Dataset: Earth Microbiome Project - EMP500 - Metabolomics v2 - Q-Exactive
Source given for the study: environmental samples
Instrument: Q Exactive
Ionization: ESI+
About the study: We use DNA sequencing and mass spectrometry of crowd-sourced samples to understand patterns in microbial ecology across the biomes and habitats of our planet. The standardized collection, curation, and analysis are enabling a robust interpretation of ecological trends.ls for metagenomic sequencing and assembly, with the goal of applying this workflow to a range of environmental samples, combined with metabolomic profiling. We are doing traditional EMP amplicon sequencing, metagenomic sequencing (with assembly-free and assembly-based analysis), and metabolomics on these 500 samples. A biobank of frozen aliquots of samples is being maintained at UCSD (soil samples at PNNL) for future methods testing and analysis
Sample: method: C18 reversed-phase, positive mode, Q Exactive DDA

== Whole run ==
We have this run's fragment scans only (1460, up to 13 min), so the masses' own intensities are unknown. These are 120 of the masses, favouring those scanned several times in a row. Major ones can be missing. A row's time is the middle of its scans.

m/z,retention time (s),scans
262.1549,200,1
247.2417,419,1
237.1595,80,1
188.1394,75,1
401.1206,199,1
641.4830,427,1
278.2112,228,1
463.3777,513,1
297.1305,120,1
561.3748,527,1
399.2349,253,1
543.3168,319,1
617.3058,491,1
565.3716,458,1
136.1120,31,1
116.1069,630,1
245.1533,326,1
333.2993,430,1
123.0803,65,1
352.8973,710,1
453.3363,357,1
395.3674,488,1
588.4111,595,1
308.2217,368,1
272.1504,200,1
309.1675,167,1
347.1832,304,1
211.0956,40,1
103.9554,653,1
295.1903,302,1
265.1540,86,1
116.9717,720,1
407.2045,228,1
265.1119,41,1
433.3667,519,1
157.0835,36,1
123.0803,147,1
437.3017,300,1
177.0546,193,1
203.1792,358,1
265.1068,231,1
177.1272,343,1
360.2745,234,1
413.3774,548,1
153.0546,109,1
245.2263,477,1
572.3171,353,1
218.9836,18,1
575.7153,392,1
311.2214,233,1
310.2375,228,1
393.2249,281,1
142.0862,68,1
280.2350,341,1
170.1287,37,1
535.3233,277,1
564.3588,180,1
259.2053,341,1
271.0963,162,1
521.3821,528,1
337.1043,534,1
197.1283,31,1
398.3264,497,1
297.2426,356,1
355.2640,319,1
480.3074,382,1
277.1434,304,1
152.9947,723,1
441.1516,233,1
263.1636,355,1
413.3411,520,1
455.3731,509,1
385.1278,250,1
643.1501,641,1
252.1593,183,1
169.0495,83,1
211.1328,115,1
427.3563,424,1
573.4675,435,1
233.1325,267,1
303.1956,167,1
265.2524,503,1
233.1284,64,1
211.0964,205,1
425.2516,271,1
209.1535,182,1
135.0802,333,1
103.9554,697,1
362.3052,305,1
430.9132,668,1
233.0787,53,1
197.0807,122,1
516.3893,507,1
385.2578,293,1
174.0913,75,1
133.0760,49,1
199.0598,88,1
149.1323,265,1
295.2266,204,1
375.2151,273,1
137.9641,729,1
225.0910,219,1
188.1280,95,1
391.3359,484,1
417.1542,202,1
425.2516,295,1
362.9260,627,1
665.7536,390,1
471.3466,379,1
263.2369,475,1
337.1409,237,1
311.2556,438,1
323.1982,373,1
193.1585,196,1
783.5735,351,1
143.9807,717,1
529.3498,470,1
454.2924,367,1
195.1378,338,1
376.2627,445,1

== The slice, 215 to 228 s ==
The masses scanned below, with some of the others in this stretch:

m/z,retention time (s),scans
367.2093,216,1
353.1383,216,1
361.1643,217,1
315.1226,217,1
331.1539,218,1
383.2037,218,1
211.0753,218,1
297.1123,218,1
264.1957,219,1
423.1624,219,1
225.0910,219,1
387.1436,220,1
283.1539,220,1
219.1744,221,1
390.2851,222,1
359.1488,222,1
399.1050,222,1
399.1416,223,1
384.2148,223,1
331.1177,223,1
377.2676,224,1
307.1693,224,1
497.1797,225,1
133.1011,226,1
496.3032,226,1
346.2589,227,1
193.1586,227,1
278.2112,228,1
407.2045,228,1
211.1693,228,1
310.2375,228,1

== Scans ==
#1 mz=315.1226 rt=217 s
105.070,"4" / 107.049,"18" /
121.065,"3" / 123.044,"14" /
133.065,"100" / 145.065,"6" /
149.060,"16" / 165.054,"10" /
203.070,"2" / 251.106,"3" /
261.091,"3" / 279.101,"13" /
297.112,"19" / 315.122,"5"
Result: Composition C18H19O5+; not identified further. Likely class: Furanoid lignans.
Peaks:
105.070 C8H9+
107.049 C7H7O+
123.044 C7H7O2+
133.065 C9H9O+
145.065 C10H9O+
149.060 C9H9O2+
165.054 C9H9O3+
279.101 C18H15O3+ (2 H2O lost)
297.112 C18H17O4+ (H2O lost)
315.122 precursor

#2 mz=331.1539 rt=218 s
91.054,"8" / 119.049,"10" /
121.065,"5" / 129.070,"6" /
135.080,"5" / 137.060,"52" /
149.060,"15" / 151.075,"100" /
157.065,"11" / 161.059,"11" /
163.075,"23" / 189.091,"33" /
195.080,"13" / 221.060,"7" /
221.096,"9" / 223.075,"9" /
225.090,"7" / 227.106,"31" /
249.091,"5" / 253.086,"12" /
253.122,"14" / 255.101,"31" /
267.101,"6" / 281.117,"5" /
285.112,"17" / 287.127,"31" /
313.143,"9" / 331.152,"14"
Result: Composition C19H23O5+; not identified further.
Peaks:
91.054 C7H7+
119.049 C8H7O+
121.065 C8H9O+
129.070 C10H9+
135.080 C9H11O+
137.060 C8H9O2+
149.060 C9H9O2+
151.075 C9H11O2+
157.065 C11H9O+
161.059 C10H9O2+
163.075 C10H11O2+
189.091 C12H13O2+
195.080 C14H11O+
221.096 C16H13O+
225.090 C15H13O2+
227.106 C15H15O2+
249.091 C17H13O2+
253.086 C16H13O3+
253.122 C17H17O2+ (C2H6O3 lost)
255.101 C16H15O3+ (C3H8O2 lost)
267.101 C17H15O3+
281.117 C18H17O3+
285.112 C17H17O4+ (C2H6O lost)
287.127 C17H19O4+ (C2H4O lost)
313.143 C19H21O4+ (H2O lost)
331.152 precursor

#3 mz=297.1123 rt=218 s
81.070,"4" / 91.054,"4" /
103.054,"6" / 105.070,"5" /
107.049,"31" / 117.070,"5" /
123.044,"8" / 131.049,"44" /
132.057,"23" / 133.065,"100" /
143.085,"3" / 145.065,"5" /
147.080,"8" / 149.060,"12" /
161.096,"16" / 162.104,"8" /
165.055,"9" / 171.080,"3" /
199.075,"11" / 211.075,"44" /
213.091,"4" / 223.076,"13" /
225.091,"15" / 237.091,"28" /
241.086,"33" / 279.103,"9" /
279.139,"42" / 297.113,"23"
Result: Composition C18H17O4+; not identified further.
Peaks:
103.054 C8H7+
105.070 C8H9+
107.049 C7H7O+
117.070 C9H9+
123.044 C7H7O2+
131.049 C9H7O+
132.057 C9H8O+•
133.065 C9H9O+
145.065 C10H9O+
147.080 C10H11O+
149.060 C9H9O2+
161.096 C11H13O+
165.055 C9H9O3+
199.075 C13H11O2+ (C5H6O2 lost)
211.075 C14H11O2+ (C4H6O2 lost)
213.091 C14H13O2+ (C4H4O2 lost)
223.076 C15H11O2+ (C3H6O2 lost)
225.091 C15H13O2+ (C3H4O2 lost)
237.091 C16H13O2+ (C2H4O2 lost)
241.086 C15H13O3+ (C3H4O lost)
297.113 precursor

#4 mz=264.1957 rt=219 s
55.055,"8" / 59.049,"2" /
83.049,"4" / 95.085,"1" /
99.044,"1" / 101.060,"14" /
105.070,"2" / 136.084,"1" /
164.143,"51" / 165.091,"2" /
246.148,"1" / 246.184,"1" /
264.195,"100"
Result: Composition C16H26NO2+; not identified further.
Peaks:
55.055 C4H7+
83.049 C5H7O+
101.060 C5H9O2+
164.143 C11H18N+
264.195 precursor

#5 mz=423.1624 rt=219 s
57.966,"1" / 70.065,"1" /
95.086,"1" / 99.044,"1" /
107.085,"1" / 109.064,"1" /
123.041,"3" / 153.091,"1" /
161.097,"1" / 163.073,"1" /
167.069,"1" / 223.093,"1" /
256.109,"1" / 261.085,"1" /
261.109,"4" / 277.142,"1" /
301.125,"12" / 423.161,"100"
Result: Best ion formula, uncertain: C19H28NaO9+.
Peaks:
95.086 C7H11+
99.044 C5H7O2+
107.085 C8H11+
109.064 C7H9O+
123.041 C5H8NaO2+
153.091 C9H13O2+
161.097 C11H13O+
163.073 C8H12NaO2+
167.069 C7H12NaO3+
223.093 C10H16NaO4+
261.109 C13H18NaO4+
277.142 C14H22NaO4+
301.125 C12H22NaO7+
423.161 precursor

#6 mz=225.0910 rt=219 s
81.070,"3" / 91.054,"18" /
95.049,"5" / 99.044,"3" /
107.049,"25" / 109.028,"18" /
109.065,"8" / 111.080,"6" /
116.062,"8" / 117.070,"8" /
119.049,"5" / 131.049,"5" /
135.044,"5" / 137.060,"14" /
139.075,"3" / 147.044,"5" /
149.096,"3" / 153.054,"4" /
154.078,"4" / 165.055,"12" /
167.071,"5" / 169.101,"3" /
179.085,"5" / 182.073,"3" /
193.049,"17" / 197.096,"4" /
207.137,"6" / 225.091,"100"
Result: Composition C15H13O2+; not identified further.
Peaks:
91.054 C7H7+
95.049 C6H7O+
99.044 C5H7O2+
107.049 C7H7O+
109.028 C6H5O2+
109.065 C7H9O+
116.062 C9H8+•
117.070 C9H9+
119.049 C8H7O+
131.049 C9H7O+ (C6H6O lost)
135.044 C8H7O2+ (C7H6 lost)
137.060 C8H9O2+ (C7H4 lost)
147.044 C9H7O2+ (C6H6 lost)
154.078 C12H10+•
169.101 C13H13+ (C2O2 lost)
179.085 C14H11+ (CH2O2 lost)
182.073 C13H10O+•
197.096 C14H13O+ (CO lost)
225.091 precursor

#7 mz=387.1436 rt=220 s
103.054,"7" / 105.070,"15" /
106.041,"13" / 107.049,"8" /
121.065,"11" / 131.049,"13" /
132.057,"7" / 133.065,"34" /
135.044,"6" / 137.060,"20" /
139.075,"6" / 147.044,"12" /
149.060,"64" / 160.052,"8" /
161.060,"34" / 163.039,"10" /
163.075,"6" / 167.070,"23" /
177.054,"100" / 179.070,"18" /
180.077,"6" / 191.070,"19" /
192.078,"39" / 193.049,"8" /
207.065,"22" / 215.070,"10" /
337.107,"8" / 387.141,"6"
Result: Composition C21H23O7+; not identified further.
Peaks:
103.054 C8H7+
105.070 C8H9+
106.041 C7H6O+•
107.049 C7H7O+
121.065 C8H9O+
131.049 C9H7O+
133.065 C9H9O+
135.044 C8H7O2+
137.060 C8H9O2+
139.075 C8H11O2+
147.044 C9H7O2+
149.060 C9H9O2+
161.060 C10H9O2+
163.039 C9H7O3+
163.075 C10H11O2+
167.070 C9H11O3+
177.054 C10H9O3+
179.070 C10H11O3+
191.070 C11H11O3+
192.078 C11H12O3+•
193.049 C10H9O4+
207.065 C11H11O4+
215.070 C13H11O3+
337.107 C20H17O5+
387.141 precursor

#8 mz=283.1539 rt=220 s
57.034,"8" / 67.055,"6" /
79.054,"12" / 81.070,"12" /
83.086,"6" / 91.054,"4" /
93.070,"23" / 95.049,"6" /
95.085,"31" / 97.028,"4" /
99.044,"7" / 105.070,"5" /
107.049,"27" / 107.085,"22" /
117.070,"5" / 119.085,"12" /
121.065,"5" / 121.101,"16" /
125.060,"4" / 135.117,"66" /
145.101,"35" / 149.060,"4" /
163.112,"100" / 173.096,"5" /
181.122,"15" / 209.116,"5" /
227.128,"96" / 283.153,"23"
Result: Composition C15H23O5+; not identified further.
Peaks:
57.034 C3H5O+
67.055 C5H7+
79.054 C6H7+
81.070 C6H9+
83.086 C6H11+
93.070 C7H9+
95.049 C6H7O+
95.085 C7H11+
99.044 C5H7O2+
105.070 C8H9+
107.049 C7H7O+
107.085 C8H11+
117.070 C9H9+
119.085 C9H11+
121.065 C8H9O+
121.101 C9H13+
135.117 C10H15+
145.101 C11H13+
163.112 C11H15O+
173.096 C12H13O+
181.122 C11H17O2+
209.116 C12H17O3+ (C3H6O2 lost)
227.128 C12H19O4+ (C3H4O lost)
283.153 precursor

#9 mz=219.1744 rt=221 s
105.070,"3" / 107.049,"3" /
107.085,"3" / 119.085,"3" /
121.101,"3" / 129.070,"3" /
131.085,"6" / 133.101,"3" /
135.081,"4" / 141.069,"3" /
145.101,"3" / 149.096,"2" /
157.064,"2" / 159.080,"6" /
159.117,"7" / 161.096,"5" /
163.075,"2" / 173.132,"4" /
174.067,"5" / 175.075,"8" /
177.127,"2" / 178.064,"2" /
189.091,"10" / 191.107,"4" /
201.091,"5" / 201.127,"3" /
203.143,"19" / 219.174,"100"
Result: Composition C15H23O+; not identified further.
Peaks:
105.070 C8H9+
107.049 C7H7O+
107.085 C8H11+
119.085 C9H11+
121.101 C9H13+ (C6H10O lost)
131.085 C10H11+ (C5H12O lost)
133.101 C10H13+ (C5H10O lost)
135.081 C9H11O+ (C6H12 lost)
145.101 C11H13+ (C4H10O lost)
149.096 C10H13O+ (C5H10 lost)
159.117 C12H15+ (C3H8O lost)
161.096 C11H13O+ (C4H10 lost)
173.132 C13H17+ (C2H6O lost)
177.127 C12H17O+ (C3H6 lost)
203.143 C14H19O+ (CH4 lost)
219.174 precursor

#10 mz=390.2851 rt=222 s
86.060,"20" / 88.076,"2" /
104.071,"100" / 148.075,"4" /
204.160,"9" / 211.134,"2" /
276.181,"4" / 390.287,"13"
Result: Best ion formula, uncertain: C20H40NO6+. This ion alone may not settle the call.
Peaks:
86.060 C4H8NO+
104.071 C4H10NO2+
148.075 C9H10NO+
204.160 C10H22NO3+
390.287 precursor

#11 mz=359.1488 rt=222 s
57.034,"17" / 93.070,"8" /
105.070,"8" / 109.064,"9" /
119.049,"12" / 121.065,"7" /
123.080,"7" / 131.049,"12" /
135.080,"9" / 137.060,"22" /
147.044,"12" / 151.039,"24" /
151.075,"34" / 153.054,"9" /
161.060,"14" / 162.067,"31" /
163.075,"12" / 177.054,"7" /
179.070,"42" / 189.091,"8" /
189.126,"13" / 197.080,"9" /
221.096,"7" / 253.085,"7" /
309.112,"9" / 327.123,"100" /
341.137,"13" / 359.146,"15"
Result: Composition C20H23O6+; not identified further.
Peaks:
57.034 C3H5O+
93.070 C7H9+
105.070 C8H9+
109.064 C7H9O+
119.049 C8H7O+
121.065 C8H9O+
123.080 C8H11O+
131.049 C9H7O+
135.080 C9H11O+
137.060 C8H9O2+
147.044 C9H7O2+
151.039 C8H7O3+
151.075 C9H11O2+
153.054 C8H9O3+
161.060 C10H9O2+
162.067 C10H10O2+•
163.075 C10H11O2+
177.054 C10H9O3+
179.070 C10H11O3+
189.091 C12H13O2+
197.080 C10H13O4+
221.096 C16H13O+
253.085 C16H13O3+
309.112 C19H17O4+
327.123 C19H19O5+ (CH4O lost)
359.146 precursor

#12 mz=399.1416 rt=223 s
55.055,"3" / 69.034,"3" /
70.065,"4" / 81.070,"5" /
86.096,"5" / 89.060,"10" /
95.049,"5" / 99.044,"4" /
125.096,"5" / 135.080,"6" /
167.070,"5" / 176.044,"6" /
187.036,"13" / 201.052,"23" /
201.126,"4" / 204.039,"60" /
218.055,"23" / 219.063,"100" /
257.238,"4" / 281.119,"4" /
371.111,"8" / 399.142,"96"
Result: Likely formula C20H24O7 ([M+Na]+, ion C20H24NaO7+).
Peaks:
81.070 C6H9+
89.060 C4H9O2+
95.049 C6H7O+
125.096 C8H13O+
135.080 C9H11O+
167.070 C9H11O3+
187.036 C9H8NaO3+
201.052 C10H10NaO3+
201.126 C14H17O+
204.039 C9H9NaO4+•
218.055 C10H11NaO4+•
219.063 C10H12NaO4+
371.111 C18H20NaO7+ (C2H4 lost)
399.142 precursor

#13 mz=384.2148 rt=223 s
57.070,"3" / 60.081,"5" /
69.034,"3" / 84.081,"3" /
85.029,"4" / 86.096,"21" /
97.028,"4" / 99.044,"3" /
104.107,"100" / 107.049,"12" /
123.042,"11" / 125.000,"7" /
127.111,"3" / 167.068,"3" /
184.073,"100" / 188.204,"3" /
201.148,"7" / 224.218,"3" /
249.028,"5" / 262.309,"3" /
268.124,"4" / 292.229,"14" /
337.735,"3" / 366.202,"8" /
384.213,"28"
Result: A weak lead: LPC 8:0, C16H34NO7P, [M+H]+.
Peaks:
60.081 C3H10N+
86.096 C5H12N+
104.107 C5H14NO+
107.049 C7H7O+
125.000 C2H6O4P+
184.073 C5H15NO4P+
201.148 C11H21O3+
384.213 precursor

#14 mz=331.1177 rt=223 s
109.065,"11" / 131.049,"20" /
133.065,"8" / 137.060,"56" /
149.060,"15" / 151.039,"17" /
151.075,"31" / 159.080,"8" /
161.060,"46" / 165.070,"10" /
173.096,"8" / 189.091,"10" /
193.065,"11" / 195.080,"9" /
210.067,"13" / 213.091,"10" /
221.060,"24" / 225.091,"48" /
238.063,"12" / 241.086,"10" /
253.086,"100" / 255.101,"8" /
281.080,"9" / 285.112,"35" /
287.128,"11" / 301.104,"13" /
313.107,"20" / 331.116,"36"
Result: Likely formula C18H18O6 ([M+H]+, ion C18H19O6+).
Peaks:
109.065 C7H9O+
131.049 C9H7O+
133.065 C9H9O+
137.060 C8H9O2+
149.060 C9H9O2+
151.039 C8H7O3+
151.075 C9H11O2+
159.080 C11H11O+
161.060 C10H9O2+
165.070 C13H9+
173.096 C12H13O+
189.091 C12H13O2+
193.065 C14H9O+
195.080 C14H11O+
210.067 C14H10O2+•
213.091 C14H13O2+
221.060 C15H9O2+
225.091 C15H13O2+
238.063 C15H10O3+•
241.086 C15H13O3+ (C3H6O3 lost)
253.086 C16H13O3+ (C2H6O3 lost)
255.101 C16H15O3+ (C2H4O3 lost)
285.112 C17H17O4+ (CH2O2 lost)
287.128 C17H19O4+ (CO2 lost)
313.107 C18H17O5+ (H2O lost)
331.116 precursor
Possible structures for C18H18O6 [M+H]+ (probability):
Ficusal, COc1cc(C2Oc3c(OC)cc(C=O)cc3C2CO)ccc1O (29%)
COc1cc(O)cc(C2Oc3c(OC)cc(C=O)cc3C2CO)c1 (5%)
3,4-bis(4-hydroxy-3-methoxyphenyl)oxolan-2-one, COc1cc(C2COC(=O)C2c2ccc(O)c(OC)c2)ccc1O (5%)
none of these (61%)

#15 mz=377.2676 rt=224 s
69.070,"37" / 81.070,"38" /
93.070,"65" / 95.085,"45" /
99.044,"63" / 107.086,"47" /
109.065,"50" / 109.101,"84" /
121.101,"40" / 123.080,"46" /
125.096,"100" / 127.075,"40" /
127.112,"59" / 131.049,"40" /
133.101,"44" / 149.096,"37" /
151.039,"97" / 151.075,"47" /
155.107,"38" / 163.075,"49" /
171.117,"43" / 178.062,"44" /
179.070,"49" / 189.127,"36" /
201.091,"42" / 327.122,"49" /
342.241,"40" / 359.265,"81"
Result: Likely formula C23H36O4 ([M+H]+, ion C23H37O4+). This scan alone may not settle the call.
Peaks:
69.070 C5H9+
81.070 C6H9+
93.070 C7H9+
95.085 C7H11+
99.044 C5H7O2+
107.086 C8H11+
109.065 C7H9O+
109.101 C8H13+
121.101 C9H13+
123.080 C8H11O+
125.096 C8H13O+
127.075 C7H11O2+
127.112 C8H15O+
131.049 C9H7O+
133.101 C10H13+
149.096 C10H13O+
151.039 C8H7O3+
151.075 C9H11O2+
155.107 C9H15O2+
163.075 C10H11O2+
171.117 C13H15+
178.062 C10H10O3+•
179.070 C10H11O3+
189.127 C13H17O+
201.091 C13H13O2+

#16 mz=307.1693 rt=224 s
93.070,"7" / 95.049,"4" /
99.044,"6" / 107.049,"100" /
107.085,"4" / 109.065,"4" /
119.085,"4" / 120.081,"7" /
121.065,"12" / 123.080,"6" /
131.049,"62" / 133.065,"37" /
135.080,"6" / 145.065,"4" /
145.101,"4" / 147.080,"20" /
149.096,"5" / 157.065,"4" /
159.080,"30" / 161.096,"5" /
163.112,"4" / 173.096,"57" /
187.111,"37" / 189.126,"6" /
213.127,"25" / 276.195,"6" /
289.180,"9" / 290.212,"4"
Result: Composition C21H23O2+; not identified further.
Peaks:
93.070 C7H9+
99.044 C5H7O2+
107.049 C7H7O+
107.085 C8H11+
109.065 C7H9O+
119.085 C9H11+
121.065 C8H9O+
123.080 C8H11O+
131.049 C9H7O+
133.065 C9H9O+
135.080 C9H11O+
145.101 C11H13+
147.080 C10H11O+
149.096 C10H13O+
159.080 C11H11O+
161.096 C11H13O+
163.112 C11H15O+
173.096 C12H13O+
187.111 C13H15O+
189.126 C13H17O+
213.127 C15H17O+ (C6H6O lost)

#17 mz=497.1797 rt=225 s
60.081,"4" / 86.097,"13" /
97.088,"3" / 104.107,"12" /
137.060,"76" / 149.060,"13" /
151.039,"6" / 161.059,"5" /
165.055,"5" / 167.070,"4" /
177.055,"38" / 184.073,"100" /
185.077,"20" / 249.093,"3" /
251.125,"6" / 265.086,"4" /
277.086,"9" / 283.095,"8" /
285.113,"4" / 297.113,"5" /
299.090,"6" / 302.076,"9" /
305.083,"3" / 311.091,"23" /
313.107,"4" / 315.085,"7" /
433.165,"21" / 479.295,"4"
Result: Mass differences fit CH2O2 + H2O to 433.165. Low-mass fragments fit 137.060 C8H9O2+, 104.107 C5H14NO+, 86.097 C5H12N+.

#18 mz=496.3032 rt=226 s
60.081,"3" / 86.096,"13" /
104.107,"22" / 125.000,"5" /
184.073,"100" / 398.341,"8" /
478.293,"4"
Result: [M+H]+ of PC 15:0, C23H46NO8P.
Peaks:
86.096 C5H12N+
104.107 C5H14NO+
125.000 C2H6O4P+
184.073 C5H15NO4P+

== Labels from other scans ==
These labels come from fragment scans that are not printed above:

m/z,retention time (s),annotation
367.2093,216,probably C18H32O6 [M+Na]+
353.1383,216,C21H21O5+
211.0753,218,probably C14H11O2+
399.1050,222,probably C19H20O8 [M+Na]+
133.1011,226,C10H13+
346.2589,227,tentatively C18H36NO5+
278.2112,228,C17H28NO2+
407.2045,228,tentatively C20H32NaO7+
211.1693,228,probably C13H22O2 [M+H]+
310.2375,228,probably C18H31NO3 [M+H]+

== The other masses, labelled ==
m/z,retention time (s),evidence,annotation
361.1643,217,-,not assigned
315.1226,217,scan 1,C18H19O5+
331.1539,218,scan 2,C19H23O5+
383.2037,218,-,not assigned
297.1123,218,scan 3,C18H17O4+
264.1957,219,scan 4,C16H26NO2+
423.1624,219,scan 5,tentatively C19H28NaO9+
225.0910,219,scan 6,C15H13O2+
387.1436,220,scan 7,C21H23O7+
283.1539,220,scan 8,C15H23O5+
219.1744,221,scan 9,C15H23O+
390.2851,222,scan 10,tentatively C20H40NO6+
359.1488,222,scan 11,C20H23O6+
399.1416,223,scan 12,probably C20H24O7 [M+Na]+
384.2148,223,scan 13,"tentatively LPC 8:0, C16H34NO7P [M+H]+"
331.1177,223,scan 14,probably C18H18O6 [M+H]+
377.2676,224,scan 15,probably C23H36O4 [M+H]+
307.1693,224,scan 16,C21H23O2+
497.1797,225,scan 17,not assigned
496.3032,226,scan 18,"PC 15:0, C23H46NO8P [M+H]+"
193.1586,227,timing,probably [M+H-H2O]+ of the molecule that gives 211.1693 (C13H22O2)

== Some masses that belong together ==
- At 228 s, 2 masses probably come from one molecule, C13H22O2: 211.1693 [M+H]+ and 193.1586 [M+H-H2O]+.